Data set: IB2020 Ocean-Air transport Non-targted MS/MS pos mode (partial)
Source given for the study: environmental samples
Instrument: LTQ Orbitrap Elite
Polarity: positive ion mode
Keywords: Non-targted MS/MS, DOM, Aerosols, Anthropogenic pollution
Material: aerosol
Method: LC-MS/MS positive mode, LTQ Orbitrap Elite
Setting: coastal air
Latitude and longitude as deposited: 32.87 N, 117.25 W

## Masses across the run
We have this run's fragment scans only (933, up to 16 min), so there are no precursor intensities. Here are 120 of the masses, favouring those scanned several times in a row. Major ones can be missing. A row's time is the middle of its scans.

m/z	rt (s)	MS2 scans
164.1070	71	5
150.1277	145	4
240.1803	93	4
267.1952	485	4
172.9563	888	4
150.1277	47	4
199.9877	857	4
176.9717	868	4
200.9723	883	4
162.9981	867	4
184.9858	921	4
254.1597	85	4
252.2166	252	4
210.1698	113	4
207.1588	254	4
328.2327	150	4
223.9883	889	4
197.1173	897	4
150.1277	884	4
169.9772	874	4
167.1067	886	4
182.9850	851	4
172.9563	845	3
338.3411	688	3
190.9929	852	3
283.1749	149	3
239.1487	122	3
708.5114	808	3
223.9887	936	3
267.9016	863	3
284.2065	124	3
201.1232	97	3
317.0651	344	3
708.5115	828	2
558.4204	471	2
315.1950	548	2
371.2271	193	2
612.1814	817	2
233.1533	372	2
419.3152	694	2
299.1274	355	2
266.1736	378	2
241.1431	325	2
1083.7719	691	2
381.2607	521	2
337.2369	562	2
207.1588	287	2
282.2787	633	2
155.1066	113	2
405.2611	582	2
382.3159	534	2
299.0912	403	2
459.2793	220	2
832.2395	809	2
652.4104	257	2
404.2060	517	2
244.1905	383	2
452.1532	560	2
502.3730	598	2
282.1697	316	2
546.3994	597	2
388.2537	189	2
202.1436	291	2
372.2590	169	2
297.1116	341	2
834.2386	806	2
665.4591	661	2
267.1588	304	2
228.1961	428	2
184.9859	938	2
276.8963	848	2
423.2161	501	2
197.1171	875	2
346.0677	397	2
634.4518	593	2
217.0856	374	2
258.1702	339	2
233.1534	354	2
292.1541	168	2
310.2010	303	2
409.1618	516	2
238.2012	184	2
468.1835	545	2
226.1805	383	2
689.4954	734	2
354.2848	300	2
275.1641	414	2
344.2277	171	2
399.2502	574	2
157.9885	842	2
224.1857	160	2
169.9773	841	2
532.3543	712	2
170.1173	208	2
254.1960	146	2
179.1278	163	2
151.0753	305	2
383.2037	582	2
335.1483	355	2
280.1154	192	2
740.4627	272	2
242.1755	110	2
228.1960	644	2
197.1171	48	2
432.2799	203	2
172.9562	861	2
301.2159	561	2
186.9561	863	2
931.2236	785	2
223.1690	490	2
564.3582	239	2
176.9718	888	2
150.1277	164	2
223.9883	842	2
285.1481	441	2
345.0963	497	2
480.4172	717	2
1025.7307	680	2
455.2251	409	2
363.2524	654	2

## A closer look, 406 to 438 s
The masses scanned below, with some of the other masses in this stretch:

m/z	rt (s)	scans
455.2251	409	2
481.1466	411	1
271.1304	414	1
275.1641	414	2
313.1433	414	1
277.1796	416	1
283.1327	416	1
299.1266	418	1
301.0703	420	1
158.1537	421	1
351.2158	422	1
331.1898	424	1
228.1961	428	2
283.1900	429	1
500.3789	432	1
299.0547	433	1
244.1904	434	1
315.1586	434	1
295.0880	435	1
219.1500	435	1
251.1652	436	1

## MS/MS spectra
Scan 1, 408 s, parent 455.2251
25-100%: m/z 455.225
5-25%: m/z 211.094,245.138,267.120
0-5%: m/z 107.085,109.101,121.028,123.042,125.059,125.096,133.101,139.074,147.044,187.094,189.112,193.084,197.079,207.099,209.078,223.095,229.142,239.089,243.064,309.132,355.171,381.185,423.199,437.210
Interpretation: Ion C21H36NaO9+, likely [M+Na]+ of C21H36O9; structure open. Likely class: Glycerolipids.
Fragment ions: 455.225: C21H36NaO9+ (precursor); 267.120: C12H20NaO5+; 245.138: C12H21O5+; 229.142: C10H22NaO4+; 211.094: C9H16NaO4+; 209.078: C9H14NaO4+; 189.112: C9H17O4+; 147.044: C9H7O2+

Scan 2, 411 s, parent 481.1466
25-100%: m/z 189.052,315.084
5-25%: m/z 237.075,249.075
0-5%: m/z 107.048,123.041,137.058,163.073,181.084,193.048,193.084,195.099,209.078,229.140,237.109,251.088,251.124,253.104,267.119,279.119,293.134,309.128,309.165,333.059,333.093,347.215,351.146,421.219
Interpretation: Ion C24H26NaO9+, likely [M+Na]+ of C24H26O9; structure open.
Chance of each structure for C24H26O9 [M+Na]+: COc1cc(C(C)=O)ccc1OC1OC(COC(=O)C=Cc2ccccc2)C(O)C(O)C1O, p=0.11; not listed, p=0.89
Fragment ions: 333.059: C14H14NaO8+; 315.084: C15H16NaO6+; 267.119: C12H20NaO5+; 249.075: C13H13O5+; 237.075: C12H13O5+; 189.052: C9H10NaO3+; 123.041: C5H8NaO2+

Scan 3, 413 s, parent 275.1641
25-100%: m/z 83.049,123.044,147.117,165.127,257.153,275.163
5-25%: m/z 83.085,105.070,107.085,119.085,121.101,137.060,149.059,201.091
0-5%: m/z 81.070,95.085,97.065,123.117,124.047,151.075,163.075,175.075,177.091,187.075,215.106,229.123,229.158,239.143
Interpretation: Ion formula C17H23O3+; adduct and structure open.
Fragment ions: 275.163: C17H23O3+ (precursor); 257.153: C17H21O2+; 201.091: C13H13O2+; 187.075: C12H11O2+; 175.075: C11H11O2+; 165.127: C11H17O+; 149.059: C9H9O2+; 147.117: C11H15+; 137.060: C8H9O2+; 123.044: C7H7O2+; 121.101: C9H13+; 119.085: C9H11+; 107.085: C8H11+; 105.070: C8H9+; 95.085: C7H11+; 83.085: C6H11+; 83.049: C5H7O+

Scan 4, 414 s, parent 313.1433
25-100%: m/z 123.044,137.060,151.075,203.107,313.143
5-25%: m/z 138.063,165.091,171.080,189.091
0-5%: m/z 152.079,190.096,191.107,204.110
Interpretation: Ion formula C19H21O4+; adduct and structure open.
Fragment ions: 313.143: C19H21O4+ (precursor); 203.107: C13H15O2+; 189.091: C12H13O2+; 171.080: C12H11O+; 165.091: C10H13O2+; 151.075: C9H11O2+; 137.060: C8H9O2+; 123.044: C7H7O2+

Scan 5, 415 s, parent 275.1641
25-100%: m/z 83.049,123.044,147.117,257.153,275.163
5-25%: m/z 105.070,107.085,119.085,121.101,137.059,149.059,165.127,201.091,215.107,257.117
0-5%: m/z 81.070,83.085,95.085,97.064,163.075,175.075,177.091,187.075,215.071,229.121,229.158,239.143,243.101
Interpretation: Ion formula C17H23O3+; adduct and structure open.
Fragment ions: 275.163: C17H23O3+ (precursor); 257.153: C17H21O2+; 239.143: C17H19O+; 229.158: C16H21O+; 229.121: C15H17O2+; 215.107: C14H15O2+; 201.091: C13H13O2+; 187.075: C12H11O2+; 175.075: C11H11O2+; 165.127: C11H17O+; 149.059: C9H9O2+; 147.117: C11H15+; 137.059: C8H9O2+; 123.044: C7H7O2+; 121.101: C9H13+; 119.085: C9H11+; 107.085: C8H11+; 105.070: C8H9+; 95.085: C7H11+; 83.085: C6H11+; 83.049: C5H7O+

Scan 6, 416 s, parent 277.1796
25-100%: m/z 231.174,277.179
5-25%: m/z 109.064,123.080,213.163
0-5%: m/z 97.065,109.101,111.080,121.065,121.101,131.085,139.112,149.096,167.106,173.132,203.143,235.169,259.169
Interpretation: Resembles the [M+H]+ spectrum of Steviol (C=C1CC23CCC4C(C)(C(=O)O)CCCC4(C)C2CCC1(O)C3, m/z 319.2268); the precursor differs by -C3H6. Ion C17H25O3+, neutral C17H24O3. The formula is firmer than the structure.
Fragment ions: 277.179: C17H25O3+ (precursor); 259.169: C17H23O2+; 231.174: C16H23O+; 213.163: C16H21+; 203.143: C14H19O+; 173.132: C13H17+; 149.096: C10H13O+; 139.112: C9H15O+; 131.085: C10H11+; 123.080: C8H11O+; 121.101: C9H13+; 121.065: C8H9O+; 111.080: C7H11O+; 109.101: C8H13+; 97.065: C6H9O+

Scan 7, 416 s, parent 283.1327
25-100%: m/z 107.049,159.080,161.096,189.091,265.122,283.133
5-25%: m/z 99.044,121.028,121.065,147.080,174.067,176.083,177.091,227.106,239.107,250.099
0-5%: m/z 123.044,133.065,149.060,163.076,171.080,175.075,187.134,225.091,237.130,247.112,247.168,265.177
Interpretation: Ion formula C18H19O3+; adduct and structure open.
Fragment ions: 283.133: C18H19O3+ (precursor); 265.122: C18H17O2+; 247.112: C18H15O+; 239.107: C16H15O2+; 227.106: C15H15O2+; 189.091: C12H13O2+; 177.091: C11H13O2+; 176.083: C11H12O2+•; 175.075: C11H11O2+; 171.080: C12H11O+; 161.096: C11H13O+; 159.080: C11H11O+; 149.060: C9H9O2+; 147.080: C10H11O+; 123.044: C7H7O2+; 121.065: C8H9O+; 121.028: C7H5O2+; 107.049: C7H7O+; 99.044: C5H7O2+

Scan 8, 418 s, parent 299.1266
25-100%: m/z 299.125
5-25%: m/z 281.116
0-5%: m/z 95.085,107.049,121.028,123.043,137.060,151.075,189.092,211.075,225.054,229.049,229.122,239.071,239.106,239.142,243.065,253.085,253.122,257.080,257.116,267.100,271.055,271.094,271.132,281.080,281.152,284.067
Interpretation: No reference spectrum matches. Candidate ion formulas, none certain: C18H19O4+, score 0.76; C13H20ClN4O2+, score 0.18. If right, neutral C18H18O4, [M+H]+. Assuming C18H19O4+: assigned product ions: 281.116 C18H17O3+, 271.132 C17H19O3+, 267.100 C17H15O3+, 257.080 C15H13O4+, 253.122 C17H17O2+, 253.085 C16H13O3+, 243.065 C14H11O4+, 239.106 C16H15O2+, 239.071 C15H11O3+, 229.122 C15H17O2+, 229.049 C13H9O4+, 225.054 C14H9O3+, 211.075 C14H11O2+, 151.075 C9H11O2+, 137.060 C8H9O2+, 123.043 C7H7O2+, 121.028 C7H5O2+, 107.049 C7H7O+, 95.085 C7H11+. Neutral losses: H2O to 281.116, CO to 271.132, C3H6 to 257.080, CH2O2 to 253.122.

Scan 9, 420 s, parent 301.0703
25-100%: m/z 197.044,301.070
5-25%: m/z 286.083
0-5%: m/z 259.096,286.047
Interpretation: Ion formula C16H13O6+; adduct and structure open.
Fragment ions: 301.070: C16H13O6+ (precursor); 197.044: C9H9O5+

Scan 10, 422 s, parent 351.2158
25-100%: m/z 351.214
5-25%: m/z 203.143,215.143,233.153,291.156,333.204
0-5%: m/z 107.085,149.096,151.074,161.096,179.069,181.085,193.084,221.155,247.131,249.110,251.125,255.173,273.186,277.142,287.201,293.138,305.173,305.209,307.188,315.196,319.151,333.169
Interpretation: Ion C20H31O5+, likely [M+H]+ of C20H30O5; structure open.
Fragment ions: 351.214: C20H31O5+ (precursor); 315.196: C20H27O3+; 293.138: C16H21O5+; 287.201: C19H27O2+; 277.142: C16H21O4+; 233.153: C15H21O2+; 215.143: C15H19O+; 203.143: C14H19O+; 161.096: C11H13O+; 151.074: C9H11O2+; 149.096: C10H13O+; 107.085: C8H11+

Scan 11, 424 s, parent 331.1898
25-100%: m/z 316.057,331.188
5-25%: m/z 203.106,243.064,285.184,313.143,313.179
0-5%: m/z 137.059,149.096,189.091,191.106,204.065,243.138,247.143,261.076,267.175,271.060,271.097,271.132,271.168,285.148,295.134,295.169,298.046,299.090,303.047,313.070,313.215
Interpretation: Ion formula C20H27O4+; adduct and structure open.

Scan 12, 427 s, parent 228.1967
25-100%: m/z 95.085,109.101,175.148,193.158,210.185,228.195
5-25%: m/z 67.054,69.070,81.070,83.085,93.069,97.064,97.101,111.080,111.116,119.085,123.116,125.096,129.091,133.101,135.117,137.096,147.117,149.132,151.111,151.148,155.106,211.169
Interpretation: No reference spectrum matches. Formula: undetermined. Fragments with one fitting formula: 155.106 C9H15O2+, 151.148 C11H19+, 129.091 C7H13O2+, 125.096 C8H13O+, 123.116 C9H15+, 111.116 C8H15+, 111.080 C7H11O+, 109.101 C8H13+, 97.101 C7H13+, 97.064 C6H9O+, 95.085 C7H11+, 83.085 C6H11+, 81.070 C6H9+, 69.070 C5H9+, 67.054 C5H7+.

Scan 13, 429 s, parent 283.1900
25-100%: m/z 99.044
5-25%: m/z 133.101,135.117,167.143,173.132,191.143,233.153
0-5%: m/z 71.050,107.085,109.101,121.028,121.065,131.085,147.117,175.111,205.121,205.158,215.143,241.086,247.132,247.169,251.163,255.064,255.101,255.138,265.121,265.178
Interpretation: Ion C16H27O4+, likely [M+H]+ of C16H26O4; structure open.
Fragment ions: 247.169: C16H23O2+; 233.153: C15H21O2+; 191.143: C13H19O+; 173.132: C13H17+; 167.143: C11H19O+; 135.117: C10H15+; 133.101: C10H13+; 99.044: C5H7O2+

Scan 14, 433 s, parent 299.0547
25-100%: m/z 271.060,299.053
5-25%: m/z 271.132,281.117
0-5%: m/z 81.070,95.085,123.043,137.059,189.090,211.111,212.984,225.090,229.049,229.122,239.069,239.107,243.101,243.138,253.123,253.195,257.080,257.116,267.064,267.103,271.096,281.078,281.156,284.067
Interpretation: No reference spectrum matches. Formula: undetermined. Neutral losses: CO to 271.060. Fragments with one fitting formula: 95.085 C7H11+, 81.070 C6H9+.

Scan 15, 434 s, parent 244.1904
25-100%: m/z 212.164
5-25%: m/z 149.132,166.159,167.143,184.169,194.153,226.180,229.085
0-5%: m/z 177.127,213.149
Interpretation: Ion C13H26NO3+, likely [M+H]+ of C13H25NO3; structure open.
Fragment ions: 226.180: C13H24NO2+; 213.149: C12H21O3+; 212.164: C12H22NO2+; 194.153: C12H20NO+; 184.169: C11H22NO+; 167.143: C11H19O+; 166.159: C11H20N+; 149.132: C11H17+

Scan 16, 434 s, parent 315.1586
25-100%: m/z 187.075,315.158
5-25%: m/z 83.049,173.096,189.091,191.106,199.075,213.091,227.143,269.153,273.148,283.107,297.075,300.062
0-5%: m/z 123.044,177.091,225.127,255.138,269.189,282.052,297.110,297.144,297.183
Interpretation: Ion formula C19H23O4+; adduct and structure open. Likely class: Prenol lipids.
Fragment ions: 315.158: C19H23O4+ (precursor); 273.148: C17H21O3+; 269.153: C18H21O2+; 255.138: C17H19O2+; 227.143: C16H19O+; 213.091: C14H13O2+; 199.075: C13H11O2+; 191.106: C12H15O2+; 189.091: C12H13O2+; 187.075: C12H11O2+; 173.096: C12H13O+; 83.049: C5H7O+

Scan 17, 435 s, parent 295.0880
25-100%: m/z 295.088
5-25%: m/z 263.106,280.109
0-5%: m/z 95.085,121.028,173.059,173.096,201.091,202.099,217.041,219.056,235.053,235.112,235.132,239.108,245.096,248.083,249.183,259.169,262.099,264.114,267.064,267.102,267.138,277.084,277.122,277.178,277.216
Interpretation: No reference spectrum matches. Formula: undetermined. Neutral losses: C6H6 to 217.041. Fragments with one fitting formula: 95.085 C7H11+.

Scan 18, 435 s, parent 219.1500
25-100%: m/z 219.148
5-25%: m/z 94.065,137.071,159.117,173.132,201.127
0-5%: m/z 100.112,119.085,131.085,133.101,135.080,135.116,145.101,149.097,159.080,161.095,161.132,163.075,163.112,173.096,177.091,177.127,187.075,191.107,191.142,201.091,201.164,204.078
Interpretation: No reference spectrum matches. Formula: undetermined. Fragments with one fitting formula: 173.132 C13H17+, 163.112 C11H15O+, 161.132 C12H17+, 161.095 C11H13O+, 159.117 C12H15+, 145.101 C11H13+, 137.071 C7H9N2O+, 135.080 C9H11O+, 133.101 C10H13+, 131.085 C10H11+, 119.085 C9H11+, 100.112 C6H14N+, 94.065 C6H8N+.

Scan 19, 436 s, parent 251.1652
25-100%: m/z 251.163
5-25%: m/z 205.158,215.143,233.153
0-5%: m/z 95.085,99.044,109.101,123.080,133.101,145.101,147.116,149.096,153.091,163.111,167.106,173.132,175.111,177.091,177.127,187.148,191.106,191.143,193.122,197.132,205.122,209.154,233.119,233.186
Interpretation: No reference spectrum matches. Formula: undetermined. Neutral losses: C2H2O to 209.154. Fragments with one fitting formula: 173.132 C13H17+, 167.106 C10H15O2+, 163.111 C11H15O+, 153.091 C9H13O2+, 149.096 C10H13O+, 147.116 C11H15+, 145.101 C11H13+, 133.101 C10H13+, 123.080 C8H11O+, 109.101 C8H13+, 99.044 C5H7O2+, 95.085 C7H11+.

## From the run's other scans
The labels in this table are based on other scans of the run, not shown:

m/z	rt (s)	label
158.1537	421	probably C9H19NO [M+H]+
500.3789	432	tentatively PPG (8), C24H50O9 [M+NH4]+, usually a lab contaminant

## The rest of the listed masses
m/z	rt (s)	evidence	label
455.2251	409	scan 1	probably C21H36O9 [M+Na]+
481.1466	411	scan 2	probably C24H26O9 [M+Na]+
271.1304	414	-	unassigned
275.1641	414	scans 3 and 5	C17H23O3+
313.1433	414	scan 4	C19H21O4+
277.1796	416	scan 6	probably C17H24O3 [M+H]+
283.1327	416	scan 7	C18H19O3+
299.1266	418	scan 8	unassigned
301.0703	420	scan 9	C16H13O6+
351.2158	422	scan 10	probably C20H30O5 [M+H]+
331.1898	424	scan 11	probably C20H27O4+
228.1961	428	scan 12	unassigned
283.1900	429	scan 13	probably C16H26O4 [M+H]+
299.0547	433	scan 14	unassigned
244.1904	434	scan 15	probably C13H25NO3 [M+H]+
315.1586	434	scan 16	C19H23O4+
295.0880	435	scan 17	unassigned
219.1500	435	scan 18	unassigned
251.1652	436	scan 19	unassigned